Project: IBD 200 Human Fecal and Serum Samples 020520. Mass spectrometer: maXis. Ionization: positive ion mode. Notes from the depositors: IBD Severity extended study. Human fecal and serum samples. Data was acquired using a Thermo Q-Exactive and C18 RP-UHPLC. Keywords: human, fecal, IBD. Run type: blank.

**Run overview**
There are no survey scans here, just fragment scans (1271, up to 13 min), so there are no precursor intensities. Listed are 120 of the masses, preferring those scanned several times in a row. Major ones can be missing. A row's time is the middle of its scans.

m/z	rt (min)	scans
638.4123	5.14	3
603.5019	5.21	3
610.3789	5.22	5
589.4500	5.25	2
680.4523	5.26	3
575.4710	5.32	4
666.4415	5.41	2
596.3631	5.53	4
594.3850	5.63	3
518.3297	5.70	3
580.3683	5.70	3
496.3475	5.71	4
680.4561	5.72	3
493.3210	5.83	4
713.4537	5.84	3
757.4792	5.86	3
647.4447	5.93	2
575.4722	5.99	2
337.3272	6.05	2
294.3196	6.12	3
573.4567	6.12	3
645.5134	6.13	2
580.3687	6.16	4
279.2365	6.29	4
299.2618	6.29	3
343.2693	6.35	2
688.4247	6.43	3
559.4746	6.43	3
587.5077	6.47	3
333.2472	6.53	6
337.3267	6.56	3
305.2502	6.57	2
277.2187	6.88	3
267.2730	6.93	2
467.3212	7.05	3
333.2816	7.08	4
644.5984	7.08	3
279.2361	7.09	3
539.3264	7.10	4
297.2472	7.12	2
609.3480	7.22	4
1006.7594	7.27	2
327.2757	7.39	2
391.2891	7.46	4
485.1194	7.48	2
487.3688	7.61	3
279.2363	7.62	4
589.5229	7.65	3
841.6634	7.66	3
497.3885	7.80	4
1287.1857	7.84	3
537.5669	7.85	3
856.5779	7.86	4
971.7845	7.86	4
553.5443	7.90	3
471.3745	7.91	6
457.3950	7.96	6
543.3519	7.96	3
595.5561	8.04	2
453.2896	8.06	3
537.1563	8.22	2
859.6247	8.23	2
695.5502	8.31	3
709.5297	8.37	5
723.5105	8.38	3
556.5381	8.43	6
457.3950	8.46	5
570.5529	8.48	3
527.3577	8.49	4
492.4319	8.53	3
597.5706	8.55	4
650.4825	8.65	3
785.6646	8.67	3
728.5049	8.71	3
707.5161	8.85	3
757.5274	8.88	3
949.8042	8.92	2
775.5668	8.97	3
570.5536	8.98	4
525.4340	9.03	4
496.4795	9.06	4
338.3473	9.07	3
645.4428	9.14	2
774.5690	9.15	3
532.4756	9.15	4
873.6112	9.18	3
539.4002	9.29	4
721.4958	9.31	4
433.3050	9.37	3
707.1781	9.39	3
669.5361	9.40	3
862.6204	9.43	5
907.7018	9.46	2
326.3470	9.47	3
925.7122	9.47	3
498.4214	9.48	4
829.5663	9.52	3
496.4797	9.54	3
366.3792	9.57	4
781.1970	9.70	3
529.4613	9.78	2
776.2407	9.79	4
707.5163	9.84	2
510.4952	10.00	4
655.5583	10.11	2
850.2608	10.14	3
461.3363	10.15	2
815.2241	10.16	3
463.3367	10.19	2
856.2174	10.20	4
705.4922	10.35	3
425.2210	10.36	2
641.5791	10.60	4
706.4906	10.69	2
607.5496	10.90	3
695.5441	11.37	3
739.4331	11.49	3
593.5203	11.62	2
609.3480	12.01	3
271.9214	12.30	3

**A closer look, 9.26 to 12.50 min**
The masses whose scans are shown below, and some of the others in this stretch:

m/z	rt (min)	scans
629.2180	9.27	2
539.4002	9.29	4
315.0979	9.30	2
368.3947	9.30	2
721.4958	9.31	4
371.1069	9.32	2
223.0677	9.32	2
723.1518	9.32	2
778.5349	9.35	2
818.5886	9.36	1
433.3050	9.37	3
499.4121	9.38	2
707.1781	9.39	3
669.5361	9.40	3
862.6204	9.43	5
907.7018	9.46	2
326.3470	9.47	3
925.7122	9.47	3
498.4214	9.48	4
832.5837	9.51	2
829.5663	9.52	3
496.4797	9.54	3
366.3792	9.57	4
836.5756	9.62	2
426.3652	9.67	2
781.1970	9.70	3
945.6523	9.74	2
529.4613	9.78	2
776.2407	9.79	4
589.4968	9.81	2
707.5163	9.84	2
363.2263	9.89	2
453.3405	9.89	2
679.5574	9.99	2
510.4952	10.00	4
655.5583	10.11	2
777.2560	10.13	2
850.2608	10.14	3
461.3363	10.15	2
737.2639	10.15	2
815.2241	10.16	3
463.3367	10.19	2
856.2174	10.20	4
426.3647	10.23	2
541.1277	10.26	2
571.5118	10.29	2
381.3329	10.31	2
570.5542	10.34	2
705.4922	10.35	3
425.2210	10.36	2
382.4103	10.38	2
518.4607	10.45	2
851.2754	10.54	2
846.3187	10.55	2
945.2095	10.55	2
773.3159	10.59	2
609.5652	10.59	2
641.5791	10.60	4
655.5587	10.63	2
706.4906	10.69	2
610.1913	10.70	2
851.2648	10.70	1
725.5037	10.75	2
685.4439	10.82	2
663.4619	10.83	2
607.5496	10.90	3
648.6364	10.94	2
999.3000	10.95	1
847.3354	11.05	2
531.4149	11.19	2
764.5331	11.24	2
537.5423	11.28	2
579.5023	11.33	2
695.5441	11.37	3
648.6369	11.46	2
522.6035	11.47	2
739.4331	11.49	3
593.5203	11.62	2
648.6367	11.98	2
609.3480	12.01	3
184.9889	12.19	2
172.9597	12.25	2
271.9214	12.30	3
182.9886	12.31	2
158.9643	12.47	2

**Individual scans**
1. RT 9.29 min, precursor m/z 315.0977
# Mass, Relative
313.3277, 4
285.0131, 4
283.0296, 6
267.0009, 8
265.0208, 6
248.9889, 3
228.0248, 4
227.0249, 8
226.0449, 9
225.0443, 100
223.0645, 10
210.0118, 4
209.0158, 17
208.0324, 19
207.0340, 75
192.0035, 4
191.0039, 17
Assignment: Likely siloxane background ion.

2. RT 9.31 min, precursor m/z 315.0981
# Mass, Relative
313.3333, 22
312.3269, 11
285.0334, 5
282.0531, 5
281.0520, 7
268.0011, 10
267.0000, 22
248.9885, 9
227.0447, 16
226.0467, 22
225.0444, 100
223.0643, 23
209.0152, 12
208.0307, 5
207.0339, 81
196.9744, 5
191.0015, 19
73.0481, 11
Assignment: Likely siloxane background ion.

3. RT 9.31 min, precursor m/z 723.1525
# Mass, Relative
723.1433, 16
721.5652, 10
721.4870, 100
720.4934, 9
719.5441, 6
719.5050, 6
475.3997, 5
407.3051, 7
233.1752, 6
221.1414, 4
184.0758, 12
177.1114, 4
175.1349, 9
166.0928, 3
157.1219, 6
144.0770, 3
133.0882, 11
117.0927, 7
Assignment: Best ion formula, uncertain: C30H36KO18+. This ion alone may not settle the call.

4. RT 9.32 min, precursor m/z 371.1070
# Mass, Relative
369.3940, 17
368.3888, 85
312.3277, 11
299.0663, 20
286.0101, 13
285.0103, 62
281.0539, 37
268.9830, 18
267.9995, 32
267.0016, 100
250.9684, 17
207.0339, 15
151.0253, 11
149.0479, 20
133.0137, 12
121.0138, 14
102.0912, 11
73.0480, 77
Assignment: Likely siloxane background ion.

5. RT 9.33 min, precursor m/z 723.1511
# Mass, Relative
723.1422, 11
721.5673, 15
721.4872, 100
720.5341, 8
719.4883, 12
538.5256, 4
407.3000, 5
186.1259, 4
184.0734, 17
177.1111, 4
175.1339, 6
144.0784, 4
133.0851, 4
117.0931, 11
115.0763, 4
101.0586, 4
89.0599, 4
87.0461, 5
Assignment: Best ion formula, uncertain: C30H36KO18+. This ion alone may not settle the call.

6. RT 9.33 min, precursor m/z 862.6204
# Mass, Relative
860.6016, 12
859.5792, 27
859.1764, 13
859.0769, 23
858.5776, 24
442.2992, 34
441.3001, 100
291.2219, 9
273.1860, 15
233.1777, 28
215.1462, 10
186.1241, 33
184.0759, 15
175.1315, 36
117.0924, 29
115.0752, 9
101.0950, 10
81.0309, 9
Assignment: Ion C46H88NO13+, likely [M+H]+ of C46H87NO13; structure open. A better scan would help confirm this.
Annotated peaks:
101.0950: C6H13O+
115.0752: C6H11O2+
117.0924: C6H13O2+
175.1315: C9H19O3+
184.0759: C12H10NO+
273.1860: C18H25O2+
441.3001: C28H41O4+

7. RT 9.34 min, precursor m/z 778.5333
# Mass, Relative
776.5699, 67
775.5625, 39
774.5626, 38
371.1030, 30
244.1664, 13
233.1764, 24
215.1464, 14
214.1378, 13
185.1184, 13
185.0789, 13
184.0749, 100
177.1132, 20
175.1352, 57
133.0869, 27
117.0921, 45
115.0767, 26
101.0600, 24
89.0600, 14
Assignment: A weak lead: PC 36:6, C44H76NO8P, [M+H]+.
Annotated peaks:
101.0600: C5H9O2+
115.0767: C6H11O2+
117.0921: C6H13O2+
185.1184: C10H17O3+
233.1764: C12H25O4+

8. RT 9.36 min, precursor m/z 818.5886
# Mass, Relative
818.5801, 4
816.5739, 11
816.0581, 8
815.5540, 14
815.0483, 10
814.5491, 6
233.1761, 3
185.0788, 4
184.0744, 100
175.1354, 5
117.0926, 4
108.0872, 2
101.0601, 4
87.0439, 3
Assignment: Likely the lipid PC 36:2;O2 (C44H84NO10P, [M+H]+).

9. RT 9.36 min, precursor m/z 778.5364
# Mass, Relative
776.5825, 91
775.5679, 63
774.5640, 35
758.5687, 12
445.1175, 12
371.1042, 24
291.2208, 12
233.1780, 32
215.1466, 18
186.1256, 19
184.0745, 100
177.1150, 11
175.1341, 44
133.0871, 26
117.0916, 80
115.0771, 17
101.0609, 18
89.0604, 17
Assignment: Likely the lipid PC 36:6 (C44H76NO8P, [M+H]+).
Annotated peaks:
101.0609: C5H9O2+
115.0771: C6H11O2+
117.0916: C6H13O2+
175.1341: C9H19O3+

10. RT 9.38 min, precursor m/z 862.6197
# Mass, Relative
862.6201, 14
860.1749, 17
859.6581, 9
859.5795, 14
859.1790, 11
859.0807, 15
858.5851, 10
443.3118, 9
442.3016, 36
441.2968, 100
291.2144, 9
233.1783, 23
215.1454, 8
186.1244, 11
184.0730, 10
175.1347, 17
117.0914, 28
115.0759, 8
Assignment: Ion C46H88NO13+, likely [M+H]+ of C46H87NO13; structure open. A better scan would help confirm this.
Annotated peaks:
115.0759: C6H11O2+
117.0914: C6H13O2+
215.1454: C15H19O+
291.2144: C15H31O5+
441.2968: C28H41O4+
443.3118: C28H43O4+
862.6201: C46H88NO13+ (precursor)

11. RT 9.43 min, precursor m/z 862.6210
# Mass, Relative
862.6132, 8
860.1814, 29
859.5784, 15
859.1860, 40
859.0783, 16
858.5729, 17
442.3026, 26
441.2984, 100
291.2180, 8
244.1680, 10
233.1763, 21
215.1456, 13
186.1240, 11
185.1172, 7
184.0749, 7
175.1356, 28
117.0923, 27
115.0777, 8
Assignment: A weak lead: Hex2Cer 34:1;O2, C46H87NO13, [M+H]+. A better scan would help confirm this.
Annotated peaks:
117.0923: C6H13O2+
184.0749: C12H10NO+
185.1172: C10H17O3+
233.1763: C12H25O4+
244.1680: C16H22NO+
291.2180: C15H31O5+
441.2984: C28H41O4+

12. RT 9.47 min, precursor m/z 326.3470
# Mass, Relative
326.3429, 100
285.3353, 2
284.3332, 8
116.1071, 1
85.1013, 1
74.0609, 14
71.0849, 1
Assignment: Best ion formula, uncertain: C21H44NO+.
Annotated peaks:
71.0849: C5H11+
74.0609: C3H8NO+
85.1013: C6H13+
116.1071: C6H14NO+
284.3332: C19H42N+
326.3429: C21H44NO+ (precursor)

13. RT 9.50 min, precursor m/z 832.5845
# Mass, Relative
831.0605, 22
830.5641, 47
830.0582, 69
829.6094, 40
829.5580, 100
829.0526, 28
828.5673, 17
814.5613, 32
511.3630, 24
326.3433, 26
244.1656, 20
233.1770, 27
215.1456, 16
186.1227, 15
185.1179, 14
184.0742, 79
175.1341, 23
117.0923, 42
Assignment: Best ion formula, uncertain: C48H83NO8P+.

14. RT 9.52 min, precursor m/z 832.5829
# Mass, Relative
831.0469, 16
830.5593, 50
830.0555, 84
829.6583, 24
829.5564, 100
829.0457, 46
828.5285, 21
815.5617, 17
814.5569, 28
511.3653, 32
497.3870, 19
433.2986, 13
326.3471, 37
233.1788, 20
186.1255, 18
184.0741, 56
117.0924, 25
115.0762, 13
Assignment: Ion formula C48H83NO8P+; adduct and structure open. A better scan would help confirm this.

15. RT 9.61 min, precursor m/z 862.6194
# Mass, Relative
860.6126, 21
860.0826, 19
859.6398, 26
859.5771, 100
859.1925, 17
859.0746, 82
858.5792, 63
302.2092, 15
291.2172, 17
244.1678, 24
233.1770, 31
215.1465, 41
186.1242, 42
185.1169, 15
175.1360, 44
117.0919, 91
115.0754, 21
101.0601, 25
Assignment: Best ion formula, uncertain: C46H88NO13+. A better scan would help confirm this.

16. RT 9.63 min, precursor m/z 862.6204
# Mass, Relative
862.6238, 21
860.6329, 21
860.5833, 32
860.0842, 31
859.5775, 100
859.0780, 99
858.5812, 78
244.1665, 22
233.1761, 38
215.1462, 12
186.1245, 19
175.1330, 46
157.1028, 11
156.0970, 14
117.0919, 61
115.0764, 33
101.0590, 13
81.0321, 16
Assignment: Best ion formula, uncertain: C46H88NO13+. A better scan would help confirm this. Much of the strong signal is not assigned to this ion.

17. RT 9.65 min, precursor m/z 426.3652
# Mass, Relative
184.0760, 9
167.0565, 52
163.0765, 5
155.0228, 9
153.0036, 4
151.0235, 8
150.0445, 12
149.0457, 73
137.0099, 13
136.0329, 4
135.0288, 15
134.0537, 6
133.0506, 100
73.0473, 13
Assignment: Likely siloxane background ion.

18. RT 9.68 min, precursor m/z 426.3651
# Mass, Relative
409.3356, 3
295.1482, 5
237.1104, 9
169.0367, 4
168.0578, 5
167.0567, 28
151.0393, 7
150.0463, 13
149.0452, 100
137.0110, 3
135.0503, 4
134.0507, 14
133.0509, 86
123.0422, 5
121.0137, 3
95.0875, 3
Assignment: Likely siloxane background ion.

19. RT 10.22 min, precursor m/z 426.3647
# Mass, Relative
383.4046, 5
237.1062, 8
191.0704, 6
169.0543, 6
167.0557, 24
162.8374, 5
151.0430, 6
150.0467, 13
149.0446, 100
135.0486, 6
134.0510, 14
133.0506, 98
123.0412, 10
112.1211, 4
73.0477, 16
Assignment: Likely siloxane background ion.

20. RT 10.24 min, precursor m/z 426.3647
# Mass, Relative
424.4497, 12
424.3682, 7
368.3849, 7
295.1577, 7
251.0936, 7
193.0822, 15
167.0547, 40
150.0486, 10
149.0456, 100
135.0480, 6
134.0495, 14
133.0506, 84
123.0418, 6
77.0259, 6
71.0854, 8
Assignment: Likely siloxane background ion.

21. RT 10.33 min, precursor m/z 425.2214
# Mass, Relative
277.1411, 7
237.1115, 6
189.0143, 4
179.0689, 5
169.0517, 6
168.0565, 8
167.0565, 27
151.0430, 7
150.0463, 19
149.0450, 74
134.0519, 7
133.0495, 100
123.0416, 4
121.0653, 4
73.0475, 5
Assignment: Likely siloxane background ion.

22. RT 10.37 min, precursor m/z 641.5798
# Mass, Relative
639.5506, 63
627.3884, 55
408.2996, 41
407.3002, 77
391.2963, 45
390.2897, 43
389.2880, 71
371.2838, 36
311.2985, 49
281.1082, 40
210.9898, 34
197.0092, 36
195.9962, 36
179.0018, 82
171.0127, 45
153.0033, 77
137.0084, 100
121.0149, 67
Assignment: Best ion formula, uncertain: C41H78NaO3+. This ion alone may not settle the call. Much of the strong signal is not assigned to this ion.

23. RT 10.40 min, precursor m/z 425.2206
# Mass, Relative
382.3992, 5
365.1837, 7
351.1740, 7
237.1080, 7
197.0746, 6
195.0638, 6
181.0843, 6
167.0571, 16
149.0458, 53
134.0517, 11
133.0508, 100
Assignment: Likely siloxane background ion.

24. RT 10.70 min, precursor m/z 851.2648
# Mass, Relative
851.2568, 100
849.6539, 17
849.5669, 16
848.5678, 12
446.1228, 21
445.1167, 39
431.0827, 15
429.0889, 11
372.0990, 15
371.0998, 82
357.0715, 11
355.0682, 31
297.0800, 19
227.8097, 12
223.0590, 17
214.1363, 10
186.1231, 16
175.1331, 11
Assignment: Best ion formula, uncertain: C30H52NaO26+.
Annotated peaks:
175.1331: C9H19O3+
851.2568: C30H52NaO26+ (precursor)

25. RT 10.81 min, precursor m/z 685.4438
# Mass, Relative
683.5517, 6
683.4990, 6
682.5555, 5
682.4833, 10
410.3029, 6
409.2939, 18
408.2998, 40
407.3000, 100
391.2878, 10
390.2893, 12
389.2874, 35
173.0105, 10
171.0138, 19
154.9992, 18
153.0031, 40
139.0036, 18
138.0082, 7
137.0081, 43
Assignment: Best ion formula, uncertain: C42H63NaO4P+. This ion alone may not settle the call.

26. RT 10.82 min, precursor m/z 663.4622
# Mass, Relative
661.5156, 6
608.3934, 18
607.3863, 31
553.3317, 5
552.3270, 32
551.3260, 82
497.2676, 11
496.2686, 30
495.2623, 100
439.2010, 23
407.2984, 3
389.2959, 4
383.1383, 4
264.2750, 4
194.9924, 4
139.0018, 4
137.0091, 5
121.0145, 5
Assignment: Likely Tris(2,4-di-tert-butylphenyl)phosphate, CC(C)(C)c1ccc(OP(=O)(Oc2ccc(C(C)(C)C)cc2C(C)(C)C)Oc2ccc(C(C)(C)C)cc2C(C)(C)C)c(C(C)(C)C)c1 (C42H63O4P, [M+H]+). Likely class: Organic phosphoric acids and derivatives.
Annotated peaks:
383.1383: C22H24O4P+
439.2010: C26H32O4P+
495.2623: C30H40O4P+
551.3260: C34H48O4P+
607.3863: C38H56O4P+
Structure candidates for C42H63O4P [M+H]+, most likely first:
Tris(2,4-di-tert-butylphenyl)phosphate, CC(C)(C)c1ccc(OP(=O)(Oc2ccc(C(C)(C)C)cc2C(C)(C)C)Oc2ccc(C(C)(C)C)cc2C(C)(C)C)c(C(C)(C)C)c1, p=82%
none of these, p=18%

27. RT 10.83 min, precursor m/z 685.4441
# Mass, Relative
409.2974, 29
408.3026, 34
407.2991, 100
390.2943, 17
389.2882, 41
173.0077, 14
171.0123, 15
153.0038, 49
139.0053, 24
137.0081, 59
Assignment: Appears at about the same time as scan 26, and together they fit one molecule, C42H63O4P, as [M+H]+ there and [M+Na]+ here. So this ion is probably C42H63NaO4P+.

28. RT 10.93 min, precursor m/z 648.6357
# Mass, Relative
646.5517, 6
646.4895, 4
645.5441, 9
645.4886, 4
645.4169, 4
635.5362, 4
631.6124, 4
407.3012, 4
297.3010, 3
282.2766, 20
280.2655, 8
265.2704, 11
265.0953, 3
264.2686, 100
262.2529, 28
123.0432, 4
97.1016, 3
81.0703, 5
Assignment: Ion C42H82NO3+, likely [M+H]+ of C42H81NO3; structure open.
Annotated peaks:
81.0703: C6H9+
123.0432: C7H7O2+
262.2529: C18H32N+
264.2686: C18H34N+
280.2655: C18H34NO+
282.2766: C18H36NO+

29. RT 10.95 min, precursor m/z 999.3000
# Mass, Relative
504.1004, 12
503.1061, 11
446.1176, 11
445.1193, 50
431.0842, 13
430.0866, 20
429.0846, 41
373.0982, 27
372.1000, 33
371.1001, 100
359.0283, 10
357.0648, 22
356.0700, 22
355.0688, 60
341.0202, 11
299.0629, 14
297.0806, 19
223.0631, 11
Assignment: Likely siloxane background ion.

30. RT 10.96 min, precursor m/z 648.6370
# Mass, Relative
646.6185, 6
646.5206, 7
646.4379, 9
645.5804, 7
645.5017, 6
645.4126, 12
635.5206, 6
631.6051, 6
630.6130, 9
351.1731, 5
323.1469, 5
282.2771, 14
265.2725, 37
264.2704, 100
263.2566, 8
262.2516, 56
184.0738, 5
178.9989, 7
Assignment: Ion C42H82NO3+, likely [M+H]+ of C42H81NO3; structure open. A better scan would help confirm this.
Annotated peaks:
262.2516: C18H32N+
264.2704: C18H34N+
282.2771: C18H36NO+
630.6130: C42H80NO2+
631.6051: C42H79O3+

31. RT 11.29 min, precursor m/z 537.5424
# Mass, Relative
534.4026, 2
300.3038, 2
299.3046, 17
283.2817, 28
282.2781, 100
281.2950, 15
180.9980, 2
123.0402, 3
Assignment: [M+H]+ of C34H68N2O2; a weak lead is N-[2-(hexadecanoylamino)ethyl]hexadecanamide, CCCCCCCCCCCCCCCC(=O)NCCNC(=O)CCCCCCCCCCCCCCC or something close to it. Likely class: Fatty Acyls.
Annotated peaks:
281.2950: C18H37N2+
282.2781: C18H36NO+
299.3046: C18H39N2O+

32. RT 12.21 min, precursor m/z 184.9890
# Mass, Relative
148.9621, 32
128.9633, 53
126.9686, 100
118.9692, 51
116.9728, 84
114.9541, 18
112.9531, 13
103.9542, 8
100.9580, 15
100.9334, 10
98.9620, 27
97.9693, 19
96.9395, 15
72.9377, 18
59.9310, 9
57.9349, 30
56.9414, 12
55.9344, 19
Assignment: Likely inorganic or metal-containing ion.

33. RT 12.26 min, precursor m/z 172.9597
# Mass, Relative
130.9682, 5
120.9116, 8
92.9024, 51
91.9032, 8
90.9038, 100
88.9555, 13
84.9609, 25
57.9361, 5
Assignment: Likely inorganic or metal-containing ion.

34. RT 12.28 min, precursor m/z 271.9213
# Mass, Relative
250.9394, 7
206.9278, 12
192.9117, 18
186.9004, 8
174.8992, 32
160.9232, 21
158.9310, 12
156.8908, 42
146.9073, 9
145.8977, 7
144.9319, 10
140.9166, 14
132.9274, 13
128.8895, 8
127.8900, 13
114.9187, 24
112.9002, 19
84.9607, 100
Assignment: Likely inorganic or metal-containing ion.

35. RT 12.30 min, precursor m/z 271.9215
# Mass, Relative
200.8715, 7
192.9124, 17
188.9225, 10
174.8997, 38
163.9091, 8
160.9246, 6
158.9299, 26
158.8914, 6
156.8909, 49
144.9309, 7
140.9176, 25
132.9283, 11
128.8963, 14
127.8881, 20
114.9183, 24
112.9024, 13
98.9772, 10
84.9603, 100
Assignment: Likely inorganic or metal-containing ion.

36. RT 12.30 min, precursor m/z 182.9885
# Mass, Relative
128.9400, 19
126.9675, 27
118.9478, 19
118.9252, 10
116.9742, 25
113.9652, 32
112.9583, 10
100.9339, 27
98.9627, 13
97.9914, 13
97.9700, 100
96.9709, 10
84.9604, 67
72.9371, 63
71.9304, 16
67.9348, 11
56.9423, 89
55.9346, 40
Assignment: Likely inorganic or metal-containing ion.

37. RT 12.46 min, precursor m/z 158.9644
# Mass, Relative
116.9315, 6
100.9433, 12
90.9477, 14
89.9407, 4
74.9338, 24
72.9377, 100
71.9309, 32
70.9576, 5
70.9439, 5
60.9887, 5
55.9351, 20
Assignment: Likely salt cluster ion.

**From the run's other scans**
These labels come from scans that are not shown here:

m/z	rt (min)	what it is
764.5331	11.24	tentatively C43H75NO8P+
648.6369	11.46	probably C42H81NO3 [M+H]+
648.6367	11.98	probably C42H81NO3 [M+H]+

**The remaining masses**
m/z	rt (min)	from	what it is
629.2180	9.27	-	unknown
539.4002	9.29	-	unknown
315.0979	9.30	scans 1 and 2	probably a siloxane background ion
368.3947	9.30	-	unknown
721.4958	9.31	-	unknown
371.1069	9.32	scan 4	probably a siloxane background ion
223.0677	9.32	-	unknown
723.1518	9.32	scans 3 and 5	tentatively C30H36KO18+
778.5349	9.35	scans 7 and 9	likely PC 36:6, C44H76NO8P [M+H]+
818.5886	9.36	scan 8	likely PC 36:2;O2, C44H84NO10P [M+H]+
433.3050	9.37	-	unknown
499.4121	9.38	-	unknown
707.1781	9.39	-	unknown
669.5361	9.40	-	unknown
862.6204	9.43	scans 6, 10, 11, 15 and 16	tentatively Hex2Cer 34:1;O2, C46H87NO13 [M+H]+
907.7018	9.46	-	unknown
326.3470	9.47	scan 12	tentatively C21H44NO+
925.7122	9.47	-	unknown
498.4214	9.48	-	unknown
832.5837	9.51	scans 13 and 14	tentatively C48H83NO8P+
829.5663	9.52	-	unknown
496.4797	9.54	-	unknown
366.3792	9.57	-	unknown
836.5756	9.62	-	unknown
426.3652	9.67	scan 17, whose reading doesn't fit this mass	unknown
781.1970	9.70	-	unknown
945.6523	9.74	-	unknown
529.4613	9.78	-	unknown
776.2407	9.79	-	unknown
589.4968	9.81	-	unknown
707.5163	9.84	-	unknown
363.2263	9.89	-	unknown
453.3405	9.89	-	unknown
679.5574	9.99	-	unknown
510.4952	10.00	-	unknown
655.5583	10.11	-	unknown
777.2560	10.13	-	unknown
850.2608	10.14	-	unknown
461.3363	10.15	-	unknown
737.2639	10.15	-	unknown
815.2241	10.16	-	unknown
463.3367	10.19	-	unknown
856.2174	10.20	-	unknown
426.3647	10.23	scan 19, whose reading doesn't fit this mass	unknown
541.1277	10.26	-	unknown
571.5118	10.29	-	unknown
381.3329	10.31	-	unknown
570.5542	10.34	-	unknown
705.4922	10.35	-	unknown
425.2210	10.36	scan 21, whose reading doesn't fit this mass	unknown
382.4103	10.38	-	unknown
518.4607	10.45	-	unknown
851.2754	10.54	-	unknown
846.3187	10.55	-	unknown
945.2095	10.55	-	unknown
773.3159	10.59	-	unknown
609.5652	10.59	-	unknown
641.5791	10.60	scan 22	tentatively C41H78NaO3+ (the spectrum may be mixed)
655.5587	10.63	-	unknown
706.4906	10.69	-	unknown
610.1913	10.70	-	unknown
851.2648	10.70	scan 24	tentatively C30H52NaO26+
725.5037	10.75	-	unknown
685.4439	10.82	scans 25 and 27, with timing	probably [M+Na]+ of the molecule that gives 663.4619 (likely Tris(2,4-di-tert-butylphenyl)phosphate), usually a lab contaminant
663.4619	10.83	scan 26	likely Tris(2,4-di-tert-butylphenyl)phosphate, C42H63O4P [M+H]+, usually a lab contaminant
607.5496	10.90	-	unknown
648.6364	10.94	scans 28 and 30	probably C42H81NO3 [M+H]+
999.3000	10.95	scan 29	probably a siloxane background ion
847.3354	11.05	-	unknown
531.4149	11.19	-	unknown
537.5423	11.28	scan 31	tentatively N-[2-(hexadecanoylamino)ethyl]hexadecanamide or an isomer, C34H68N2O2 [M+H]+, usually a lab contaminant
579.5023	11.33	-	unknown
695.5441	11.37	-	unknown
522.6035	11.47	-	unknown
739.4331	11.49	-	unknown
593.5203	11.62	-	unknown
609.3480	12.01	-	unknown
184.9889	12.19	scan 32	probably an inorganic or metal-containing ion
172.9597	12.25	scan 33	probably an inorganic or metal-containing ion
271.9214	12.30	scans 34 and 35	probably an inorganic or metal-containing ion
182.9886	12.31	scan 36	probably an inorganic or metal-containing ion
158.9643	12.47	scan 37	probably a salt cluster ion

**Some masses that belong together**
- At 10.83 min, 2 masses probably come from one molecule, likely Tris(2,4-di-tert-butylphenyl)phosphate (C42H63O4P), usually a lab contaminant: 663.4619 [M+H]+ and 685.4439 [M+Na]+.